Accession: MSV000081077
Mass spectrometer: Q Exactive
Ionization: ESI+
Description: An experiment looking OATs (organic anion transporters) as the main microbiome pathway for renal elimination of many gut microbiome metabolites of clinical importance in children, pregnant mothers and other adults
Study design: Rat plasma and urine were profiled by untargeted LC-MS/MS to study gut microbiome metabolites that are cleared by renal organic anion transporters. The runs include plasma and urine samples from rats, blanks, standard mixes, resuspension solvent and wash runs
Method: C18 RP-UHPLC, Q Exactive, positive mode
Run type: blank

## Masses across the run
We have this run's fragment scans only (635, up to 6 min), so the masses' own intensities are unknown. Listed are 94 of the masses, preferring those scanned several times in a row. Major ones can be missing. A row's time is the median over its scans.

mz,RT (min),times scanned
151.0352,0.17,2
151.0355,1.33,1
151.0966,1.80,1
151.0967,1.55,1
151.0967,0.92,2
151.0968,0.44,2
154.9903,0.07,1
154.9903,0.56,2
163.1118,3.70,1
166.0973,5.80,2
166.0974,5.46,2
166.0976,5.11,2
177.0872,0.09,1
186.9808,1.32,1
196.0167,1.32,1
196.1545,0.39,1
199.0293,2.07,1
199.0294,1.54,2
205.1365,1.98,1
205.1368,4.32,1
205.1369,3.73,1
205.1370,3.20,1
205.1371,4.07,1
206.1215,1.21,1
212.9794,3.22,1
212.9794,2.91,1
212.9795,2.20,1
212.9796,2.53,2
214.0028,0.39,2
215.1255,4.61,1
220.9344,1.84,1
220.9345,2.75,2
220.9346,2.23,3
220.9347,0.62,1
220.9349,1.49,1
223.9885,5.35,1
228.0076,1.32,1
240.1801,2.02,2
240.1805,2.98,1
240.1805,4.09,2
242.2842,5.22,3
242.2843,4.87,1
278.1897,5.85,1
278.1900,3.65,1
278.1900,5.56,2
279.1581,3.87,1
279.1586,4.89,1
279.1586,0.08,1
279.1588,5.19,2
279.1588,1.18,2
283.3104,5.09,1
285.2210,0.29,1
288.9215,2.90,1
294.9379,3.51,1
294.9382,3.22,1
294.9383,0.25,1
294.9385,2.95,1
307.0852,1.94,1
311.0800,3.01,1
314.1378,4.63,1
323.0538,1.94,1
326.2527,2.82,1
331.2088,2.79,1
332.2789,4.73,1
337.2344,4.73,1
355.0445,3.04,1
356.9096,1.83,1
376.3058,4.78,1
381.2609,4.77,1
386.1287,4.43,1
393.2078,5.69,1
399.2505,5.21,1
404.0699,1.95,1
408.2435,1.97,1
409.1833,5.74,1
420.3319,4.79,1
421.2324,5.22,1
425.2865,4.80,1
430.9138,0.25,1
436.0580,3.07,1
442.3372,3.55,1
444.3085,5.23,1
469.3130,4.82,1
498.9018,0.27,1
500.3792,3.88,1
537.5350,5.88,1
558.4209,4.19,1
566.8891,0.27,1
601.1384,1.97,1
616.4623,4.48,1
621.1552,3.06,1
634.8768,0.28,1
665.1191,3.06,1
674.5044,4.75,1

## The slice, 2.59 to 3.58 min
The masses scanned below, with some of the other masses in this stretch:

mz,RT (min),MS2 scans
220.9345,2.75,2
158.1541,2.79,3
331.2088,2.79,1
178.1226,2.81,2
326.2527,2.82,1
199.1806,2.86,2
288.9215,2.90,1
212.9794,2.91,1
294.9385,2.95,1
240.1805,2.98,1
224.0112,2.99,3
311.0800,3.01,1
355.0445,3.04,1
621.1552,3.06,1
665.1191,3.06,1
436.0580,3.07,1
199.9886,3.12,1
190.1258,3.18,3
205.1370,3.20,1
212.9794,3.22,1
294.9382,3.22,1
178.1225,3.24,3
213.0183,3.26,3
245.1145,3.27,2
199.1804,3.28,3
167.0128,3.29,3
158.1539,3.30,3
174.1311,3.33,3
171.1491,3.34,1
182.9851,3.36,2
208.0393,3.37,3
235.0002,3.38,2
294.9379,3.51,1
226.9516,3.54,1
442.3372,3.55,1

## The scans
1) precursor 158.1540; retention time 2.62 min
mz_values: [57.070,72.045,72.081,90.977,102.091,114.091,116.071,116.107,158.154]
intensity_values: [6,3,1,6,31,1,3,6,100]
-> Ion C9H20NO+, likely [M+H]+ of C9H19NO; structure open.
Assigned peaks: 57.070 C4H9+; 72.045 C3H6NO+; 72.081 C4H10N+; 102.091 C5H12NO+; 116.107 C6H14NO+; 158.154 precursor

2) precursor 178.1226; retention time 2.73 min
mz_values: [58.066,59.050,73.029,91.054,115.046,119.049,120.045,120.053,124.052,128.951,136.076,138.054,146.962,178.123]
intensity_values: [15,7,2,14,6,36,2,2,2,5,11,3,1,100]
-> Composition C11H16NO+; not identified further.
Assigned peaks: 58.066 C3H8N+; 59.050 C3H7O+; 91.054 C7H7+; 119.049 C8H7O+; 120.045 C7H6NO+; 136.076 C8H10NO+; 178.123 precursor
Ranked candidates for C11H16NO [M]+: (2-formylphenyl)methyl-trimethylazanium, C[N+](C)(C)Cc1ccccc1C=O 0.24; trimethyl(phenacyl)azanium, C[N+](C)(C)CC(=O)c1ccccc1 0.14; (3-formylphenyl)methyl-trimethylazanium, C[N+](C)(C)Cc1cccc(C=O)c1 0.10; (4-formylphenyl)methyl-trimethylazanium, C[N+](C)(C)Cc1ccc(C=O)cc1 0.06; not listed 0.46

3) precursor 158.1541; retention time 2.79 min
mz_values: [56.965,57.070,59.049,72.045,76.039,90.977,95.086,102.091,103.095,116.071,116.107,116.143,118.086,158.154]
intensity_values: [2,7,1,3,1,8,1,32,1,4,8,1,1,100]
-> Ion C9H20NO+, likely [M+H]+ of C9H19NO; structure open.
Assigned peaks: 57.070 C4H9+; 72.045 C3H6NO+; 102.091 C5H12NO+; 116.107 C6H14NO+; 158.154 precursor

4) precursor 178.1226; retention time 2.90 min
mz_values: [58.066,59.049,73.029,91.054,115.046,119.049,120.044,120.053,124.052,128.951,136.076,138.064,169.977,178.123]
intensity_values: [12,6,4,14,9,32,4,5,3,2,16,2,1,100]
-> Composition C11H16NO+; not identified further.
Assigned peaks: 58.066 C3H8N+; 59.049 C3H7O+; 91.054 C7H7+; 119.049 C8H7O+; 120.044 C7H6NO+; 136.076 C8H10NO+; 178.123 precursor
Ranked candidates for C11H16NO [M]+: (2-formylphenyl)methyl-trimethylazanium, C[N+](C)(C)Cc1ccccc1C=O 0.24; trimethyl(phenacyl)azanium, C[N+](C)(C)CC(=O)c1ccccc1 0.14; (3-formylphenyl)methyl-trimethylazanium, C[N+](C)(C)Cc1cccc(C=O)c1 0.10; (4-formylphenyl)methyl-trimethylazanium, C[N+](C)(C)Cc1ccc(C=O)cc1 0.06; not listed 0.46

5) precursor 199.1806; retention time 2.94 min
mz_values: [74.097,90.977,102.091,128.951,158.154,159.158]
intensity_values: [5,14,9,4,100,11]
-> Best ion formula, uncertain: C11H23N2O+.
Assigned peaks: 74.097 C4H12N+; 102.091 C5H12NO+; 158.154 C9H20NO+

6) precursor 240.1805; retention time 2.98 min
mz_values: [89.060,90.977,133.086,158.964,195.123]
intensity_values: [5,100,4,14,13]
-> Best ion formula, uncertain: C10H26NO5+. This spectrum alone may not be enough to confirm it. Much of the strong signal is not assigned to this ion.

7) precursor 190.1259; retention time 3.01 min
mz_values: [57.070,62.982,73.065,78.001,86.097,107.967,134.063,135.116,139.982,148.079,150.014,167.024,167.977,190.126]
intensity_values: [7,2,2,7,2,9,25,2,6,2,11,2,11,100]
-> Composition C9H20NOS+; not identified further.
Assigned peaks: 57.070 C4H9+; 73.065 C4H9O+; 78.001 CH4NOS+; 86.097 C5H12N+; 134.063 C5H12NOS+; 148.079 C6H14NOS+; 190.126 precursor

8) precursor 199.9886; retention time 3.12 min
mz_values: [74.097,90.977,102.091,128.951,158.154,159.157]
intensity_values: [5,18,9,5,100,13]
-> Likely inorganic or metal-containing ion.

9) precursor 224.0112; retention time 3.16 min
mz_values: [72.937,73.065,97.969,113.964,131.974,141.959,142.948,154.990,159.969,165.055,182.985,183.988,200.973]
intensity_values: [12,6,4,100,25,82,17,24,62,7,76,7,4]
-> Likely inorganic or metal-containing ion.

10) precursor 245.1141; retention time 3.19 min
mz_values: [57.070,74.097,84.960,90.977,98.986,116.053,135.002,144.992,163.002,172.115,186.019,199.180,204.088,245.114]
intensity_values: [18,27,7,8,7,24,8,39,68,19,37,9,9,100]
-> Fragments with one fitting formula: 74.097 C4H12N+, 57.070 C4H9+.

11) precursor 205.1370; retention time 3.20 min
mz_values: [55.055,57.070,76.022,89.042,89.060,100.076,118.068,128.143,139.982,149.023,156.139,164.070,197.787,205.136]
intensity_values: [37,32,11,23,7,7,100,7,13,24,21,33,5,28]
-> Fragments with one fitting formula: 156.139 C9H18NO+, 128.143 C8H18N+, 100.076 C5H10NO+, 57.070 C4H9+, 55.055 C4H7+.

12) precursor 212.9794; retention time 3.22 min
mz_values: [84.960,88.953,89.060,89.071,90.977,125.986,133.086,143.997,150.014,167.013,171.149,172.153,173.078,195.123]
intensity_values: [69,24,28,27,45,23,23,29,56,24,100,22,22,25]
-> Not annotated.

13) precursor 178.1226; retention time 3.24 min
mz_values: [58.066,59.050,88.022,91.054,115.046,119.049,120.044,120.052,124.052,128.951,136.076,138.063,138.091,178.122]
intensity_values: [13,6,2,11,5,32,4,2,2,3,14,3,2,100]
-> Composition C11H16NO+; not identified further.
Assigned peaks: 58.066 C3H8N+; 59.050 C3H7O+; 91.054 C7H7+; 119.049 C8H7O+; 120.044 C7H6NO+; 136.076 C8H10NO+; 138.091 C8H12NO+; 178.122 precursor
Ranked candidates for C11H16NO [M]+: (2-formylphenyl)methyl-trimethylazanium, C[N+](C)(C)Cc1ccccc1C=O 0.24; trimethyl(phenacyl)azanium, C[N+](C)(C)CC(=O)c1ccccc1 0.14; (3-formylphenyl)methyl-trimethylazanium, C[N+](C)(C)Cc1cccc(C=O)c1 0.10; (4-formylphenyl)methyl-trimethylazanium, C[N+](C)(C)Cc1ccc(C=O)cc1 0.06; not listed 0.46

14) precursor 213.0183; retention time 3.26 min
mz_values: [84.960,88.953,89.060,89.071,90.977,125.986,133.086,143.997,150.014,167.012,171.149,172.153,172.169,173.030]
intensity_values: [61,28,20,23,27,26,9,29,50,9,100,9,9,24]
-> Likely inorganic or metal-containing ion. A better scan would help confirm this.

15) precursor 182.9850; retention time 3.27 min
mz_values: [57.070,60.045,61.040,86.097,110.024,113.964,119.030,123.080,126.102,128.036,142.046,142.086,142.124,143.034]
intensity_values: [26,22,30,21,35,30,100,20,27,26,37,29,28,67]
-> Likely inorganic or metal-containing ion. A better scan would help confirm this.

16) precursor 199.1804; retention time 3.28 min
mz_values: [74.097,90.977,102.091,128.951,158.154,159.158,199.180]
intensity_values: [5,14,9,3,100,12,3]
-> Best ion formula, uncertain: C11H23N2O+.
Assigned peaks: 74.097 C4H12N+; 102.091 C5H12NO+; 158.154 C9H20NO+; 199.180 precursor

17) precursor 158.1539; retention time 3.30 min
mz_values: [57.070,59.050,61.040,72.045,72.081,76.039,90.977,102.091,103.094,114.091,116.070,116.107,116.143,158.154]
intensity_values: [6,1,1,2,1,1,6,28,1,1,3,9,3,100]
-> Ion C9H20NO+, likely [M+H]+ of C9H19NO; structure open.
Assigned peaks: 57.070 C4H9+; 72.045 C3H6NO+; 102.091 C5H12NO+; 114.091 C6H12NO+; 116.107 C6H14NO+; 116.143 C7H18N+; 158.154 precursor

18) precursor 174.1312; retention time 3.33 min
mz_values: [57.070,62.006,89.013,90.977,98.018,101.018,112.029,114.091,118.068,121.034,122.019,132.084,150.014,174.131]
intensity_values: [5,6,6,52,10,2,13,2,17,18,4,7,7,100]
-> Best ion formula, uncertain: C9H20NS+. This spectrum alone may not be enough to confirm it.

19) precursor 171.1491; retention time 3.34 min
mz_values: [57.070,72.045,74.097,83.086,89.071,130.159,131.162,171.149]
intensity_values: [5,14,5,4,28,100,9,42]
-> Best ion formula, uncertain: C9H19N2O+. This spectrum alone may not be enough to confirm it. Much of the strong signal is not assigned to this ion.

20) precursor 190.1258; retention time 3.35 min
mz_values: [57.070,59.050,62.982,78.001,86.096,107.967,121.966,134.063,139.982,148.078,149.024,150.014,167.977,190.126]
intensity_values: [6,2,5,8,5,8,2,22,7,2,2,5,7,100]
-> Composition C9H20NOS+; not identified further.
Assigned peaks: 57.070 C4H9+; 59.050 C3H7O+; 78.001 CH4NOS+; 86.096 C5H12N+; 134.063 C5H12NOS+; 148.078 C6H14NOS+; 190.126 precursor

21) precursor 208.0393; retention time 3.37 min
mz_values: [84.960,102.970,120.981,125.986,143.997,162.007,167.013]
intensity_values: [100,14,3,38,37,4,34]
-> Likely calcium adduct ion: CaC7H10N3O2+.

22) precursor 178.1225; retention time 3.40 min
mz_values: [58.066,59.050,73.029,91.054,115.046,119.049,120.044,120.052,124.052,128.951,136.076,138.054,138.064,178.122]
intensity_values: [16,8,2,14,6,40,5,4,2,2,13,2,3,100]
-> Composition C11H16NO+; not identified further.
Assigned peaks: 58.066 C3H8N+; 59.050 C3H7O+; 91.054 C7H7+; 119.049 C8H7O+; 120.044 C7H6NO+; 136.076 C8H10NO+; 178.122 precursor
Ranked candidates for C11H16NO [M]+: (2-formylphenyl)methyl-trimethylazanium, C[N+](C)(C)Cc1ccccc1C=O 0.24; trimethyl(phenacyl)azanium, C[N+](C)(C)CC(=O)c1ccccc1 0.14; (3-formylphenyl)methyl-trimethylazanium, C[N+](C)(C)Cc1cccc(C=O)c1 0.10; (4-formylphenyl)methyl-trimethylazanium, C[N+](C)(C)Cc1ccc(C=O)cc1 0.06; not listed 0.46

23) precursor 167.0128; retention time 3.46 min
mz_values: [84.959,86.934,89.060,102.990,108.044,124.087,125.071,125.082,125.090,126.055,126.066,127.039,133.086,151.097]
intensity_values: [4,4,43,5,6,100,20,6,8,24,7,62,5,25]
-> Likely iron adduct ion: FeC5H12ONa+. A better scan would help confirm this.

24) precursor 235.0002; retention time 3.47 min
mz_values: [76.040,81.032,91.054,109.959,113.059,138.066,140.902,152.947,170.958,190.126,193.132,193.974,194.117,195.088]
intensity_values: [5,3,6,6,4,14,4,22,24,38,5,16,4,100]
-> No confident match or formula.

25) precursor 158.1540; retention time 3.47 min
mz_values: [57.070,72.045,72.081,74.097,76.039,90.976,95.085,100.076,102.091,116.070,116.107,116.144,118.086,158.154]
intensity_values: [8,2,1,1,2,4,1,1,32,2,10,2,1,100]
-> Ion C9H20NO+, likely [M+H]+ of C9H19NO; structure open.
Assigned peaks: 57.070 C4H9+; 72.045 C3H6NO+; 102.091 C5H12NO+; 116.107 C6H14NO+; 116.144 C7H18N+; 158.154 precursor

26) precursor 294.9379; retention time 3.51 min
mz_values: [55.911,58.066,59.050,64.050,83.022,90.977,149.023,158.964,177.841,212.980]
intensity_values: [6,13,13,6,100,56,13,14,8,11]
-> Fragments with one fitting formula: 59.050 C3H7O+, 58.066 C3H8N+.

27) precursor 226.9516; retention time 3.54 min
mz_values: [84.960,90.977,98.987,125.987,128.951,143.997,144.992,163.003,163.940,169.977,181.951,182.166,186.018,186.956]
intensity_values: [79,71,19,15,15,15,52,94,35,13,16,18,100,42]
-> Likely salt cluster ion.

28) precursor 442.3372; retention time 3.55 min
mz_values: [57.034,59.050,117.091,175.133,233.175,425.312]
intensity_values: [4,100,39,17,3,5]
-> Likely PPG (7), CC(O)COC(C)COC(C)COC(C)COC(C)COC(C)COC(C)CO (C21H44O8, [M+NH4]+).
Assigned peaks: 57.034 C3H5O+; 59.050 C3H7O+; 117.091 C6H13O2+; 175.133 C9H19O3+; 425.312 C21H45O8+
Ranked candidates for C21H44O8 [M+NH4]+: PPG (7), CC(O)COC(C)COC(C)COC(C)COC(C)COC(C)COC(C)CO 0.85; CC(O)COCC(C)OCC(C)OCC(C)OCC(C)OCC(C)OCC(C)O 0.03; not listed 0.12

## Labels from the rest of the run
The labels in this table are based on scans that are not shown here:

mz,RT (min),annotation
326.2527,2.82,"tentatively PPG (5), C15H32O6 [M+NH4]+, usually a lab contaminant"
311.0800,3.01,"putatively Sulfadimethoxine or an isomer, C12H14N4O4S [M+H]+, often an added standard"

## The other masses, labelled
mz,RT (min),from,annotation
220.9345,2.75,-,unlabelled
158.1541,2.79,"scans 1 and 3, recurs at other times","probably C9H19NO [M+H]+ (perhaps background, or a peak's tail)"
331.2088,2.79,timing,"probably [M+Na]+ of the molecule that gives 326.2527 (tentatively PPG (5)), usually a lab contaminant"
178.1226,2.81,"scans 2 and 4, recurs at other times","C11H16NO+ (perhaps background, or a peak's tail)"
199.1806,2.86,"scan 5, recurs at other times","tentatively C11H23N2O+ (perhaps background, or a peak's tail)"
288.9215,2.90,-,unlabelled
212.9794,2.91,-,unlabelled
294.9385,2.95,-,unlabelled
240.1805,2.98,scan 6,tentatively C10H26NO5+ (the spectrum may be mixed)
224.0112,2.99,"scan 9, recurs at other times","probably an inorganic or metal-containing ion (perhaps background, or a peak's tail)"
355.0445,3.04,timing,"probably [M+2Na-H]+ of the molecule that gives 311.0800 (putatively Sulfadimethoxine or an isomer), often an added standard"
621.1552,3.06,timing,"probably [2M+H]+ of the molecule that gives 311.0800 (putatively Sulfadimethoxine or an isomer), often an added standard"
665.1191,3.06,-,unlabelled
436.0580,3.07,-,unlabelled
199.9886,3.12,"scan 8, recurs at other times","probably an inorganic or metal-containing ion (perhaps background, or a peak's tail)"
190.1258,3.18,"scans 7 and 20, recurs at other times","C9H20NOS+ (perhaps background, or a peak's tail)"
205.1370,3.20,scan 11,unlabelled
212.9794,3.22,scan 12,unlabelled
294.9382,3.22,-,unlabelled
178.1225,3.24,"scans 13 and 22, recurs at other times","C11H16NO+ (perhaps background, or a peak's tail)"
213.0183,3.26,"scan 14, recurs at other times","probably an inorganic or metal-containing ion (perhaps background, or a peak's tail)"
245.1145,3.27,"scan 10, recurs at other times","unlabelled (perhaps background, or a peak's tail)"
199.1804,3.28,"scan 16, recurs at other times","tentatively C11H23N2O+ (perhaps background, or a peak's tail)"
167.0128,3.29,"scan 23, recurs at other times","probably an iron adduct ion (perhaps background, or a peak's tail)"
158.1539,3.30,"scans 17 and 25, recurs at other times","probably C9H19NO [M+H]+ (perhaps background, or a peak's tail)"
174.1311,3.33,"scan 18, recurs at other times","tentatively C9H20NS+ (perhaps background, or a peak's tail)"
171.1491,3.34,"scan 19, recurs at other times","tentatively C9H19N2O+ (the spectrum may be mixed) (perhaps background, or a peak's tail)"
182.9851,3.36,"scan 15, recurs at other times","probably an inorganic or metal-containing ion (perhaps background, or a peak's tail)"
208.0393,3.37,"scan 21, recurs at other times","probably a calcium adduct ion (perhaps background, or a peak's tail)"
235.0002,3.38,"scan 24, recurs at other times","unlabelled (perhaps background, or a peak's tail)"
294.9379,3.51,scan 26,unlabelled
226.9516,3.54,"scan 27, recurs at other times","probably a salt cluster ion (perhaps background, or a peak's tail)"
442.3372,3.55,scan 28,"likely PPG (7), C21H44O8 [M+NH4]+, usually a lab contaminant"

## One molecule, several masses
- At 2.82 min, 2 masses probably come from one molecule, tentatively PPG (5) (C15H32O6), usually a lab contaminant: 326.2527 [M+NH4]+ and 331.2088 [M+Na]+.
- At 3.01 min, 3 masses probably come from one molecule, putatively Sulfadimethoxine or an isomer (C12H14N4O4S), often an added standard: 311.0800 [M+H]+, 355.0445 [M+2Na-H]+ and 621.1552 [2M+H]+.